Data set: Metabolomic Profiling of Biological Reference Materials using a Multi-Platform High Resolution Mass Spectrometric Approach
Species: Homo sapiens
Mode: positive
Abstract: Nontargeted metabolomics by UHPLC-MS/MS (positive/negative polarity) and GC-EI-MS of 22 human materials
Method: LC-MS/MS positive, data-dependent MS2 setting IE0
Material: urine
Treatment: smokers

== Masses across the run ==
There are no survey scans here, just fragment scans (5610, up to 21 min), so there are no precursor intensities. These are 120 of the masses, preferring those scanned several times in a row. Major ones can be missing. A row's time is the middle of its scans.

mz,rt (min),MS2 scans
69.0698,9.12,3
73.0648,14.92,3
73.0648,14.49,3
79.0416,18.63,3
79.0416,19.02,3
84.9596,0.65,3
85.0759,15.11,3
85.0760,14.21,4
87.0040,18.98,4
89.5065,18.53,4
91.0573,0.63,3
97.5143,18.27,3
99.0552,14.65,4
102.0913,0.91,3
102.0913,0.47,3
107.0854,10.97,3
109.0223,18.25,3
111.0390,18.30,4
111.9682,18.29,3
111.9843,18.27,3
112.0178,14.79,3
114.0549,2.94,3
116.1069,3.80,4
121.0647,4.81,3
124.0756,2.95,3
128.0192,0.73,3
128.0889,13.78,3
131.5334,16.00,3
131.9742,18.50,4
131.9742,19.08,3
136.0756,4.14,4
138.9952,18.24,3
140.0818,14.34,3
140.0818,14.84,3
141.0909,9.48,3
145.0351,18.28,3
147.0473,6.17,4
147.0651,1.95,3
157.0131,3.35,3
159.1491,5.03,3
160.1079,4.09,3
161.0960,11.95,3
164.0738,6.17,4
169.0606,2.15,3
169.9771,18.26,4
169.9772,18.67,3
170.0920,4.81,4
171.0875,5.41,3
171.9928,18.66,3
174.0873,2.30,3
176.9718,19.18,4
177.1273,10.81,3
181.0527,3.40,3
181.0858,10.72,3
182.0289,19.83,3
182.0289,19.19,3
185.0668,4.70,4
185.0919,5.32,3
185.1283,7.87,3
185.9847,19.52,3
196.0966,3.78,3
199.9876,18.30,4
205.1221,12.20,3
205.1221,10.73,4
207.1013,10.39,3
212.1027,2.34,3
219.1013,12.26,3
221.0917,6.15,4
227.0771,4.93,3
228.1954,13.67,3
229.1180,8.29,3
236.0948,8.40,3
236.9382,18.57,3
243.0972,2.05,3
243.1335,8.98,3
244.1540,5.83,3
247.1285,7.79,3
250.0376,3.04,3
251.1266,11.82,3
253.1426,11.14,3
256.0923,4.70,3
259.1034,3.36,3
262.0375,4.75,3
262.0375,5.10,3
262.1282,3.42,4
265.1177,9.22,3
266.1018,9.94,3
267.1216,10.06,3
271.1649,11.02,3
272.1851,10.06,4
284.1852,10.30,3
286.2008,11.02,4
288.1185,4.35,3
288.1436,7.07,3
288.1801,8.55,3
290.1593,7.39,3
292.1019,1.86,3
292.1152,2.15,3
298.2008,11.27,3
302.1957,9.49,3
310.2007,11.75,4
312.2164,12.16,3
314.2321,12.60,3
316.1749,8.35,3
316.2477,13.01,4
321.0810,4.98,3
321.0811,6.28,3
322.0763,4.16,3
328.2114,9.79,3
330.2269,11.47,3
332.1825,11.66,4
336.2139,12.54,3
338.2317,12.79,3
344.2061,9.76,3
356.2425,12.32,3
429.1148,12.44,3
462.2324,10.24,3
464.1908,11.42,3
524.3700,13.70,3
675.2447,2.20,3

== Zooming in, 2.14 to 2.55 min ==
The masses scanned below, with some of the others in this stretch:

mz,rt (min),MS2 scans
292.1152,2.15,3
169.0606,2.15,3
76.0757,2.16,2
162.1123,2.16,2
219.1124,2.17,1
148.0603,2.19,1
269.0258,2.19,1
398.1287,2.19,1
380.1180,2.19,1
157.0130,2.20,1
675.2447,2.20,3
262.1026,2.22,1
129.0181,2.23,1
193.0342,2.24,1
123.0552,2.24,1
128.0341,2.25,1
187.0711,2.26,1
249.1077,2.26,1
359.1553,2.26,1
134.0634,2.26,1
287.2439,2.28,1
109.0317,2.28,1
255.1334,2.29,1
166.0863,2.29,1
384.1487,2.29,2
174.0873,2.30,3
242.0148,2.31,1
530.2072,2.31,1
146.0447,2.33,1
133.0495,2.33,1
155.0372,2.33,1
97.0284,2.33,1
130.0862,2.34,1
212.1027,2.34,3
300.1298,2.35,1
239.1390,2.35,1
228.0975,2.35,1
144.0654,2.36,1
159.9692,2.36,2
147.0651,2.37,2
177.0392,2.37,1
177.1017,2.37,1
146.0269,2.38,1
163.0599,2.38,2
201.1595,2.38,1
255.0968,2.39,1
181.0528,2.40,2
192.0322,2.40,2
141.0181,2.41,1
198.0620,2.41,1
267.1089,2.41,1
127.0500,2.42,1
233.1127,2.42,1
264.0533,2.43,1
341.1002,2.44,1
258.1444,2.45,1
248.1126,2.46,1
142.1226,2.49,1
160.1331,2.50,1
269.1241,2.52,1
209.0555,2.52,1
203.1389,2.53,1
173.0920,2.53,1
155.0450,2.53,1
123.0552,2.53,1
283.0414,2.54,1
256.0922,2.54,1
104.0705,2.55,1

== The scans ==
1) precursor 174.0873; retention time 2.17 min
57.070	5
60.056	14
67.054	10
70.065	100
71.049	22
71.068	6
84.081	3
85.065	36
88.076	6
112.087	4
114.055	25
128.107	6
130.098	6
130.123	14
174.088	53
C6H12N3O3+; most likely C6H11N3O3 as [M+H]+. No structure assigned.
Ranked candidates for C6H11N3O3 [M+H]+:
- 2-oxoarginine, N=C(N)NCCCC(=O)C(=O)O (0.38)
- 5-(hydrazinylmethylideneamino)-2-oxopentanoic acid, NN=CNCCCC(=O)C(=O)O (0.06)
- none of these (0.56)
Peaks:
- 57.070 C4H9+
- 67.054 C5H7+
- 70.065 C4H8N+
- 71.049 C4H7O+
- 85.065 C5H9O+
- 88.076 C4H10NO+
- 112.087 C5H10N3+
- 114.055 C5H8NO2+
- 130.098 C5H12N3O+
- 174.088 C6H12N3O3+ (precursor)

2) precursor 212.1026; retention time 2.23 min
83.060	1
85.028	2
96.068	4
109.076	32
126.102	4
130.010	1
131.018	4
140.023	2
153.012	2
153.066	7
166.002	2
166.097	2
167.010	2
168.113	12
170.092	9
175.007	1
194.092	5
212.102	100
[M+H]+ of C9H13N3O3; best candidate, uncertain: N-Acetyl-3-methylhistidine, CC(=O)NC(Cc1cncn1C)C(=O)O. Class: Carboxylic acids and derivatives.
Ranked candidates for C9H13N3O3 [M+H]+:
- N-Acetyl-3-methylhistidine, CC(=O)NC(Cc1cncn1C)C(=O)O (0.69)
- N-Acetyl-1-methyl-histidine, CC(=O)NC(Cc1cn(C)cn1)C(=O)O (0.07)
- none of these (0.24)
Peaks:
- 85.028 C4H5O2+
- 109.076 C6H9N2+
- 126.102 C6H12N3+
- 153.066 C7H9N2O2+
- 166.097 C8H12N3O+
- 168.113 C8H14N3O+
- 170.092 C7H12N3O2+
- 194.092 C9H12N3O2+
- 212.102 C9H14N3O3+ (precursor)

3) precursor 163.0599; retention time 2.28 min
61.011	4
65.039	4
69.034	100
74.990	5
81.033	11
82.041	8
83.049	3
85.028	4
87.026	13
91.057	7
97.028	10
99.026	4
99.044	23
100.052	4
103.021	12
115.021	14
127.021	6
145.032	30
Composition C6H11O5+; not identified further.
Peaks:
- 65.039 C5H5+
- 69.034 C4H5O+
- 81.033 C5H5O+
- 97.028 C5H5O2+
- 99.044 C5H7O2+

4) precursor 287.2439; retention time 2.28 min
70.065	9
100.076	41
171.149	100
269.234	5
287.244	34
Likely N1,N12-Diacetylspermine, CC(=O)NCCCNCCCCNCCCNC(C)=O (C14H30N4O2, [M+H]+). Class: Carboximidic acids and derivatives.
Ranked candidates for C14H30N4O2 [M+H]+:
- N1,N12-Diacetylspermine, CC(=O)NCCCNCCCCNCCCNC(C)=O (0.72)
- none of these (0.28)
Peaks:
- 70.065 C4H8N+
- 100.076 C5H10NO+ (piece *CCCNC(C)=O)
- 171.149 C9H19N2O+ (piece *CCCCNCCCNC(C)=O)
- 269.234 C14H29N4O+
- 287.244 C14H31N4O2+ (precursor)

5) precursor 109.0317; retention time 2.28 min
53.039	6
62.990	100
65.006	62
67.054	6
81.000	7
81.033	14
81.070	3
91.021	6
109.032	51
C3H9O2S+; most likely C3H8O2S as [M+H]+. No structure assigned.
Peaks:
- 62.990 CH3OS+
- 65.006 CH5OS+
- 81.000 CH5O2S+
- 91.021 C3H7OS+
- 109.032 C3H9O2S+ (precursor)

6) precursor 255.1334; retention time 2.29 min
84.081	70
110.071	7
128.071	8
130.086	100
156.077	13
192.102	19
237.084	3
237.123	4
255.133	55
C12H19N2O4+; most likely C12H18N2O4 as [M+H]+. No structure assigned. Class: Carboxylic acids and derivatives.
Ranked candidates for C12H18N2O4 [M+H]+:
- Furosine, NC(CCCCNCC(=O)c1ccco1)C(=O)O (0.19)
- none of these (0.81)
Peaks:
- 84.081 C5H10N+
- 128.071 C6H10NO2+
- 130.086 C6H12NO2+
- 192.102 C11H14NO2+
- 237.123 C12H17N2O3+
- 255.133 C12H19N2O4+ (precursor)

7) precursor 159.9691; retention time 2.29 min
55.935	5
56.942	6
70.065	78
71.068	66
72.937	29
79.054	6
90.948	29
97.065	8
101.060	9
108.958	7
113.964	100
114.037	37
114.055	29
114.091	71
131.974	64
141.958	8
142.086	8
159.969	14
Reads as iron adduct ion (FeC3H6NO3+). A better scan would help confirm this.

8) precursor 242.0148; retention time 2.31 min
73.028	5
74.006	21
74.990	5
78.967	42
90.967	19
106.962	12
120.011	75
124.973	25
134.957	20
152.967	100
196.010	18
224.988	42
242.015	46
Likely 3-Mercaptolactate-cysteine disulfide, NC(CSSCC(O)C(=O)O)C(=O)O (C6H11NO5S2, [M+H]+). Class: Carboxylic acids and derivatives.
Ranked candidates for C6H11NO5S2 [M+H]+:
- 3-Mercaptolactate-cysteine disulfide, NC(CSSCC(O)C(=O)O)C(=O)O (0.75)
- none of these (0.25)
Peaks:
- 73.028 C3H5O2+
- 74.006 C2H4NS+
- 74.990 C2H3OS+
- 78.967 CH3S2+
- 90.967 C2H3S2+
- 106.962 C2H3OS2+
- 120.011 C3H6NO2S+
- 124.973 C2H5O2S2+
- 134.957 C3H3O2S2+
- 152.967 C3H5O3S2+
- 196.010 C5H10NO3S2+
- 224.988 C6H9O5S2+
- 242.015 C6H12NO5S2+ (precursor)

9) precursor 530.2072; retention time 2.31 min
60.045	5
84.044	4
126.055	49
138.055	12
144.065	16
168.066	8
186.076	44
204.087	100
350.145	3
C20H36NO15+; most likely C20H35NO15 as [M+H]+. No structure assigned. Class: Organooxygen compounds.
Ranked candidates for C20H35NO15 [M+H]+:
- Glycan A-Trisaccharide, CC(=O)NC1C(OC2C(O)C(CO)OC(O)C2OC2OC(C)C(O)C(O)C2O)OC(CO)C(O)C1O (0.21)
- globo-H, CC(=O)NC1C(O)OC(CO)C(O)C1OC1OC(CO)C(O)C(O)C1OC1OC(C)C(O)C(O)C1O (0.10)
- Glycan Le-X Trisaccharide, CC(=O)NC1C(O)OC(CO)C(OC2OC(CO)C(O)C(O)C2O)C1OC1OC(C)C(O)C(O)C1O (0.05)
- Glycan Le-A Trisaccharide, CC(=O)NC1C(O)OC(CO)C(OC2OC(C)C(O)C(O)C2O)C1OC1OC(CO)C(O)C(O)C1O (0.04)
- none of these (0.60)
Peaks:
- 60.045 C2H6NO+
- 126.055 C6H8NO2+
- 138.055 C7H8NO2+
- 144.065 C6H10NO3+
- 168.066 C8H10NO3+
- 186.076 C8H12NO4+
- 204.087 C8H14NO5+

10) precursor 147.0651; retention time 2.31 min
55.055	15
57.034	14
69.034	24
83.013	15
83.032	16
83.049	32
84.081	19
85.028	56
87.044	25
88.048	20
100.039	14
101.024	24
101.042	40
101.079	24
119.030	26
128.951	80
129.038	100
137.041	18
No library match. No confident formula. Precursor loses C2H6O to 101.024, C2H4O2 to 87.044, CH2O2 + H2O to 83.049. By mass alone: 100.039 C4H6NO2+, 87.044 C4H7O2+, 85.028 C4H5O2+, 84.081 C5H10N+, 83.049 C5H7O+, 69.034 C4H5O+, 57.034 C3H5O+, 55.055 C4H7+. Commonly read as 84.081 (lysine or pipecolate immonium), though other structures fit.

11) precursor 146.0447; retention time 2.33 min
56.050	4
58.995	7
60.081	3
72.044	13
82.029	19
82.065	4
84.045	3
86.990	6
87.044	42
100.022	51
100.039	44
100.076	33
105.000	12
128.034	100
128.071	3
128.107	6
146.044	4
Composition C5H8NO4+; not identified further.
Peaks:
- 56.050 C3H6N+
- 72.044 C3H6NO+
- 82.029 C4H4NO+
- 87.044 C4H7O2+
- 100.039 C4H6NO2+
- 128.034 C5H6NO3+
- 146.044 C5H8NO4+ (precursor)

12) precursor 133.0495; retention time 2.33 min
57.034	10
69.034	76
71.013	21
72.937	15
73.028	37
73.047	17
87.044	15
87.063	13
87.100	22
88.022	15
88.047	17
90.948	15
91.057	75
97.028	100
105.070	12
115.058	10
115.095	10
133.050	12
Composition C5H9O4+; not identified further.
Peaks:
- 57.034 C3H5O+
- 69.034 C4H5O+
- 71.013 C3H3O2+
- 73.028 C3H5O2+
- 87.044 C4H7O2+
- 97.028 C5H5O2+
- 133.050 C5H9O4+ (precursor)

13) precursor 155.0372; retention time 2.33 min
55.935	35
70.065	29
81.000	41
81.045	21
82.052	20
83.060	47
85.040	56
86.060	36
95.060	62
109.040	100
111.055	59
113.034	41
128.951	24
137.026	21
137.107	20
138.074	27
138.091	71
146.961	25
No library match. No confident formula. Precursor loses H2O to 137.026. By mass alone: 95.060 C5H7N2+, 81.045 C4H5N2+.

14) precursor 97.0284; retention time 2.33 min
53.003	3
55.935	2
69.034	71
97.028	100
Composition C5H5O2+; not identified further.
Peaks:
- 53.003 C3HO+
- 69.034 C4H5O+
- 97.028 C5H5O2+ (precursor)

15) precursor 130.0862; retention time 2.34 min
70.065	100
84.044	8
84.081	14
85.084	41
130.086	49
C6H12NO2+; most likely C6H11NO2 as [M+H]+. No structure assigned.
Peaks:
- 70.065 C4H8N+
- 84.044 C4H6NO+
- 84.081 C5H10N+
- 130.086 C6H12NO2+ (precursor)

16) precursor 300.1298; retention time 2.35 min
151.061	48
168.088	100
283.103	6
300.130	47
C11H18N5O5+; most likely C11H17N5O5 as [M+H]+. No structure assigned.
Ranked candidates for C11H17N5O5 [M+H]+:
- CN1CN(C2OC(CO)C(O)C2O)c2nc(N)[nH]c(=O)c21 (0.08)
- CC1(N)N=C2C(=NCN2C2OC(CO)C(O)C2O)C(=O)N1 (0.06)
- NC1=NC(O)CNc2c1ncn2C1OC(CO)C(O)C1O (0.05)
- none of these (0.81)
Peaks:
- 151.061 C6H7N4O+
- 168.088 C6H10N5O+
- 283.103 C11H15N4O5+
- 300.130 C11H18N5O5+ (precursor)

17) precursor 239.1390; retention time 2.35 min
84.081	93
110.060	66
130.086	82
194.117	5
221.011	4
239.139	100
C12H19N2O3+; most likely C12H18N2O3 as [M+H]+. No structure assigned.
Ranked candidates for C12H18N2O3 [M+H]+:
- 2-amino-6-(2-methyl-4-oxopyridin-1-yl)hexanoic acid, Cc1cc(=O)ccn1CCCCC(N)C(=O)O (0.14)
- NC(CCCCNc1ccc(O)cc1)C(=O)O (in silico) (0.03)
- none of these (0.83)
Peaks:
- 84.081 C5H10N+
- 110.060 C6H8NO+
- 130.086 C6H12NO2+
- 194.117 C11H16NO2+
- 239.139 C12H19N2O3+ (precursor)

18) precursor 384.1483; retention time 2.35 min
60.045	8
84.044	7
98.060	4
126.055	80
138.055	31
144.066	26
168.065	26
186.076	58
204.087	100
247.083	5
[M+H]+ of C14H25NO11: Gal.beta.1-4GlcNAc, CC(=O)NC1C(O)OC(CO)C(OC2OC(CO)C(O)C(O)C2O)C1O, or an isomer much like it. Class: Organooxygen compounds.
Ranked candidates for C14H25NO11 [M+H]+:
- Gal.beta.1-4GlcNAc, CC(=O)NC1C(O)OC(CO)C(OC2OC(CO)C(O)C(O)C2O)C1O (0.27)
- Glycan Lacto-N-biose, CC(=O)NC1C(O)OC(CO)C(O)C1OC1OC(CO)C(O)C(O)C1O (0.14)
- beta-Galp-(1->6)-GlcNAcp, CC(=O)NC1C(O)OC(COC2OC(CO)C(O)C(O)C2O)C(O)C1O (0.07)
- beta-GalpNAc-(1->2)-Galp, CC(=O)NC1C(OC2C(O)OC(CO)C(O)C2O)OC(CO)C(O)C1O (0.03)
- none of these (0.49)
Peaks:
- 60.045 C2H6NO+
- 84.044 C4H6NO+
- 126.055 C6H8NO2+
- 138.055 C7H8NO2+
- 144.066 C6H10NO3+
- 168.065 C8H10NO3+
- 186.076 C8H12NO4+
- 204.087 C8H14NO5+

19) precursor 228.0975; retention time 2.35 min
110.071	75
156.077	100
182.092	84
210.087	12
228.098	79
Likely 2-(1-carboxyethylamino)-3-(1H-imidazol-5-yl)propanoic acid, CC(NC(Cc1cnc[nH]1)C(=O)O)C(=O)O or a close isomer (C9H13N3O4, [M+H]+). Class: Carboxylic acids and derivatives.
Peaks:
- 110.071 C5H8N3+
- 156.077 C6H10N3O2+
- 182.092 C8H12N3O2+
- 210.087 C9H12N3O3+
- 228.098 C9H14N3O4+ (precursor)

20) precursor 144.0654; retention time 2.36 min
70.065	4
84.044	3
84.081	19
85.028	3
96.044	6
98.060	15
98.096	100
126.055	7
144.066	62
Composition C6H10NO3+; not identified further. Possibly formed in the source.

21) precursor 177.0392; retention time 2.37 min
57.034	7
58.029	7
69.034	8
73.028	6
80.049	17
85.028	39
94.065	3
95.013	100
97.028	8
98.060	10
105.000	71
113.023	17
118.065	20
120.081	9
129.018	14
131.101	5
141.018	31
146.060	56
C6H9O6+; most likely C6H8O6 as [M+H]+. No structure assigned.
Ranked candidates for C6H8O6 [M+H]+:
- Ascorbic acid, O=C1OC(C(O)CO)C(O)=C1O (0.46)
- 3,4,5-trihydroxy-2-(hydroxymethyl)-2,3-dihydropyran-6-one, O=C1OC(CO)C(O)C(O)=C1O (0.13)
- 2-hydroxy-2,5-bis(hydroxymethyl)oxolane-3,4-dione, O=C1C(=O)C(O)(CO)OC1CO (0.05)
- none of these (0.36)
Peaks:
- 57.034 C3H5O+
- 69.034 C4H5O+
- 73.028 C3H5O2+
- 85.028 C4H5O2+
- 95.013 C5H3O2+
- 97.028 C5H5O2+
- 113.023 C5H5O3+
- 129.018 C5H5O4+
- 141.018 C6H5O4+

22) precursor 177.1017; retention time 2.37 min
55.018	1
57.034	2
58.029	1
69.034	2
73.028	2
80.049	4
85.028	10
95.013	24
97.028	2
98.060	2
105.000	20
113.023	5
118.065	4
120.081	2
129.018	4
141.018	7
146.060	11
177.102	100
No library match. No confident formula. Precursor loses CH5N to 146.060. By mass alone: 120.081 C8H10N+, 118.065 C8H8N+, 98.060 C5H8NO+, 80.049 C5H6N+, 69.034 C4H5O+, 58.029 C2H4NO+, 57.034 C3H5O+.

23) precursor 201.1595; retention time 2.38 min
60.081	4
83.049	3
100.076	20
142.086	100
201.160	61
Composition C10H21N2O2+; not identified further.
Ranked candidates for C10H21N2O2 [M]+:
- CC(=O)CC(C[N+](C)(C)C)NC(C)=O (in silico) (0.14)
- CC(=O)NC(=O)CCCC[N+](C)(C)C (in silico) (0.05)
- none of these (0.81)
Peaks:
- 100.076 C5H10NO+
- 142.086 C7H12NO2+
- 201.160 C10H21N2O2+ (precursor)

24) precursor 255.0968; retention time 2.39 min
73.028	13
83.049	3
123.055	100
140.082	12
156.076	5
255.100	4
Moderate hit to Nicotinamide riboside, NC(=O)c1ccc[n+](C2OC(CO)C(O)C2O)c1; C11H15N2O5 as [M]+. The formula is firmer than the structure. (Organic oxygen compounds / Organooxygen compounds).
Peaks:
- 73.028 C3H5O2+
- 123.055 C6H7N2O+
- 255.100 C11H15N2O5+ (precursor)

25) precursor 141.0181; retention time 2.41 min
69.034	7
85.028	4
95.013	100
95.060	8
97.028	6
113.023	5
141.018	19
Appears at about the same time as scan 21, and together they fit one molecule, C6H8O6, as [M+H]+ there and [M+H-2H2O]+ here. So this ion is probably C6H5O4+.
Peaks:
- 69.034 C4H5O+
- 95.013 C5H3O2+
- 97.028 C5H5O2+
- 113.023 C5H5O3+
- 141.018 C6H5O4+ (precursor)

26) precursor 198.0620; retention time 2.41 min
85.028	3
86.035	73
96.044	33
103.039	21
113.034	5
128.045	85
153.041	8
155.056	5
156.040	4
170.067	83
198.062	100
C6H8N5O3+; most likely C6H7N5O3 as [M+H]+. No structure assigned.
Ranked candidates for C6H7N5O3 [M+H]+:
- CN1C(=O)NC(=O)C12N=C(N)NC2=O (0.05)
- CN1C(=O)NC2=NNC=NC2(O)C1=O (0.05)
- none of these (0.90)
Peaks:
- 113.034 C4H5N2O2+
- 128.045 C4H6N3O2+
- 153.041 C5H5N4O2+
- 155.056 C5H7N4O2+
- 156.040 C5H6N3O3+
- 170.067 C5H8N5O2+
- 198.062 C6H8N5O3+ (precursor)

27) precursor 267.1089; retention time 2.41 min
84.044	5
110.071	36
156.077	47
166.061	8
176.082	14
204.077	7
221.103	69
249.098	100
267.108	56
Composition C11H15N4O4+; not identified further. Class: Carboxylic acids and derivatives.
Ranked candidates:
- O=C1CCC(C(=O)NC(Cc2cnc[nH]2)C(=O)O)N1 as [M+H]+ (0.06)
- Glutamylhistidine, NC(CCC(=O)O)C(=O)NC(Cc1c[nH]cn1)C(=O)O as [M+H-H2O]+ (0.06)
- none of these (0.88)
Peaks:
- 84.044 C4H6NO+
- 110.071 C5H8N3+
- 156.077 C6H10N3O2+
- 166.061 C7H8N3O2+
- 176.082 C9H10N3O+
- 204.077 C10H10N3O2+
- 221.103 C10H13N4O2+
- 249.098 C11H13N4O3+
- 267.108 C11H15N4O4+ (precursor)

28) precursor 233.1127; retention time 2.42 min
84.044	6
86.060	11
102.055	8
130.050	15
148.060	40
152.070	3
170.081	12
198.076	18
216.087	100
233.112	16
[M+H]+ of C9H16N2O5; best candidate, uncertain: 2-(4-aminobutanoylamino)pentanedioic acid, NCCCC(=O)NC(CCC(=O)O)C(=O)O. Class: Carboxylic acids and derivatives.
Ranked candidates for C9H16N2O5 [M+H]+:
- 2-(4-aminobutanoylamino)pentanedioic acid, NCCCC(=O)NC(CCC(=O)O)C(=O)O (0.61)
- gamma-Glutamyl-GABA, NC(CCC(=O)NCCCC(=O)O)C(=O)O (0.04)
- none of these (0.35)
Peaks:
- 84.044 C4H6NO+
- 86.060 C4H8NO+
- 102.055 C4H8NO2+
- 130.050 C5H8NO3+
- 148.060 C5H10NO4+
- 170.081 C8H12NO3+
- 198.076 C9H12NO4+
- 216.087 C9H14NO5+
- 233.112 C9H17N2O5+ (precursor)

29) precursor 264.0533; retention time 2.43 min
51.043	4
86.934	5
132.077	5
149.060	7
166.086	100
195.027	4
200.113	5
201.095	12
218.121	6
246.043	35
C9H14NO6S+; most likely C9H13NO6S as [M+H]+. No structure assigned.
Ranked candidates for C9H13NO6S [M+H]+:
- epinephrine sulfate, CNCC(O)c1ccc(OS(=O)(=O)O)c(O)c1 (0.39)
- CNCC(O)c1ccc(O)c(OS(=O)(=O)O)c1 (0.11)
- none of these (0.50)
Peaks:
- 166.086 C9H12NO2+
- 246.043 C9H12NO5S+

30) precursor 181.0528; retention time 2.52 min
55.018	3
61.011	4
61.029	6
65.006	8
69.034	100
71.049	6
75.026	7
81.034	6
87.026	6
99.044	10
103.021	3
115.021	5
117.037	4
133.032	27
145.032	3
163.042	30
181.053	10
C6H13O4S+; most likely C6H12O4S as [M+H]+. No structure assigned.
Peaks:
- 61.029 C2H5O2+
- 65.006 CH5OS+
- 69.034 C4H5O+
- 71.049 C4H7O+
- 75.026 C3H7S+
- 81.034 C5H5O+
- 87.026 C4H7S+
- 99.044 C5H7O2+
- 115.021 C5H7OS+
- 133.032 C5H9O2S+
- 163.042 C6H11O3S+
- 181.053 C6H13O4S+ (precursor)

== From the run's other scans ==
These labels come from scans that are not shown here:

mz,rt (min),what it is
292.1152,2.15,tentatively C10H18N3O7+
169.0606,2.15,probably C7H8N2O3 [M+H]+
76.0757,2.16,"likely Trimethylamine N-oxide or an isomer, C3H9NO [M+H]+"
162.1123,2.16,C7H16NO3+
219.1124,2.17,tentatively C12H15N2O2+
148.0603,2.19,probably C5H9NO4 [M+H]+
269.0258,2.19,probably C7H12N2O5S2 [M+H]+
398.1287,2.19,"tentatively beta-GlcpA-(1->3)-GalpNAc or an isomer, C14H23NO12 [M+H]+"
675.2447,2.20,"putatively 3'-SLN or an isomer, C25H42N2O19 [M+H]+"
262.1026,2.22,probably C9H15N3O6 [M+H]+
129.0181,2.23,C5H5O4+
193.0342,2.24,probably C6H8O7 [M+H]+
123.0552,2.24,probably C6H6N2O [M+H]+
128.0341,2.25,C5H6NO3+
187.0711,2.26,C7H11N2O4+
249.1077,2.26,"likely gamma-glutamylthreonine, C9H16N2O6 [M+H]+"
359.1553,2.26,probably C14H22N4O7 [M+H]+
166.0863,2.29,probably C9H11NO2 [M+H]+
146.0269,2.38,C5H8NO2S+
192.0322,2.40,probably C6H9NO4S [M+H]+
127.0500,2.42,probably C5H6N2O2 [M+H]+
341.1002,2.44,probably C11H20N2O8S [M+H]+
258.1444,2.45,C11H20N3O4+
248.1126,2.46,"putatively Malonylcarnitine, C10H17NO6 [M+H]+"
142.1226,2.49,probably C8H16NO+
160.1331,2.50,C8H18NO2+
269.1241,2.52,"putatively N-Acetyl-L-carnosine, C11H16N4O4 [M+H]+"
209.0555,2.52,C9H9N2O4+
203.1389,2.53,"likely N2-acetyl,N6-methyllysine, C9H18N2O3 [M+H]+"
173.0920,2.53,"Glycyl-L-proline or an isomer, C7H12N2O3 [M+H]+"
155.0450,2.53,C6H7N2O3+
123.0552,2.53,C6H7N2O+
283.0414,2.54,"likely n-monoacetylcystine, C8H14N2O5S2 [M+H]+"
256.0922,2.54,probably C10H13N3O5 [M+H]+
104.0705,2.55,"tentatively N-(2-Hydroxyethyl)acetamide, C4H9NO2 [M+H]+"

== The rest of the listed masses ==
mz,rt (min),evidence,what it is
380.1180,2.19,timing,probably [M+H-H2O]+ of the molecule that gives 398.1287 (tentatively beta-GlcpA-(1->3)-GalpNAc or an isomer)
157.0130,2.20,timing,probably [M+H-2H2O]+ of the molecule that gives 193.0342 (C6H8O7)
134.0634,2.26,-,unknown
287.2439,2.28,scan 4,"likely N1,N12-Diacetylspermine, C14H30N4O2 [M+H]+"
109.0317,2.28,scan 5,probably C3H8O2S [M+H]+
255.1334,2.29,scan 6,probably C12H18N2O4 [M+H]+
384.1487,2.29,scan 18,"Gal.beta.1-4GlcNAc or an isomer, C14H25NO11 [M+H]+"
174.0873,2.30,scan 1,probably C6H11N3O3 [M+H]+
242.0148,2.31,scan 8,"likely 3-Mercaptolactate-cysteine disulfide, C6H11NO5S2 [M+H]+"
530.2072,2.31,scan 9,probably C20H35NO15 [M+H]+
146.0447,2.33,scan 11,C5H8NO4+
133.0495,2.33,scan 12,C5H9O4+
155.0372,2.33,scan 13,unknown
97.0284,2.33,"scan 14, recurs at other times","C5H5O2+ (perhaps background, or a peak's tail)"
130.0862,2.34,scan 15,probably C6H11NO2 [M+H]+
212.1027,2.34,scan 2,"tentatively N-Acetyl-3-methylhistidine, C9H13N3O3 [M+H]+"
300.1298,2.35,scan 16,probably C11H17N5O5 [M+H]+
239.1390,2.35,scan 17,probably C12H18N2O3 [M+H]+
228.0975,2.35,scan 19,"likely 2-(1-carboxyethylamino)-3-(1H-imidazol-5-yl)propanoic acid or an isomer, C9H13N3O4 [M+H]+"
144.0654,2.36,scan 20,probably C6H10NO3+
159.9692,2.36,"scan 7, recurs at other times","probably an iron adduct ion (perhaps background, or a peak's tail)"
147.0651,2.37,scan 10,unknown
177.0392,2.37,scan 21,probably C6H8O6 [M+H]+
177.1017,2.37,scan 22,unknown
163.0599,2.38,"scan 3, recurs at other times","C6H11O5+ (perhaps background, or a peak's tail)"
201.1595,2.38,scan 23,C10H21N2O2+
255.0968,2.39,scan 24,"tentatively Nicotinamide riboside or an isomer, C11H15N2O5 [M]+"
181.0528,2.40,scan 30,probably C6H12O4S [M+H]+
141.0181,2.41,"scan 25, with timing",probably [M+H-2H2O]+ of the molecule that gives 177.0392 (C6H8O6)
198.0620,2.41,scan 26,probably C6H7N5O3 [M+H]+
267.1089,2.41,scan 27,C11H15N4O4+
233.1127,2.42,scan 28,"tentatively 2-(4-aminobutanoylamino)pentanedioic acid, C9H16N2O5 [M+H]+"
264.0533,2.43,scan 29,probably C9H13NO6S [M+H]+

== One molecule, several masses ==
- At 2.19 min, 2 masses probably come from one molecule, tentatively beta-GlcpA-(1->3)-GalpNAc or an isomer (C14H23NO12): 398.1287 [M+H]+ and 380.1180 [M+H-H2O]+.
- At 2.24 min, 2 masses probably come from one molecule, C6H8O7: 193.0342 [M+H]+ and 157.0130 [M+H-2H2O]+.
- At 2.37 min, 2 masses probably come from one molecule, C6H8O6: 177.0392 [M+H]+ and 141.0181 [M+H-2H2O]+.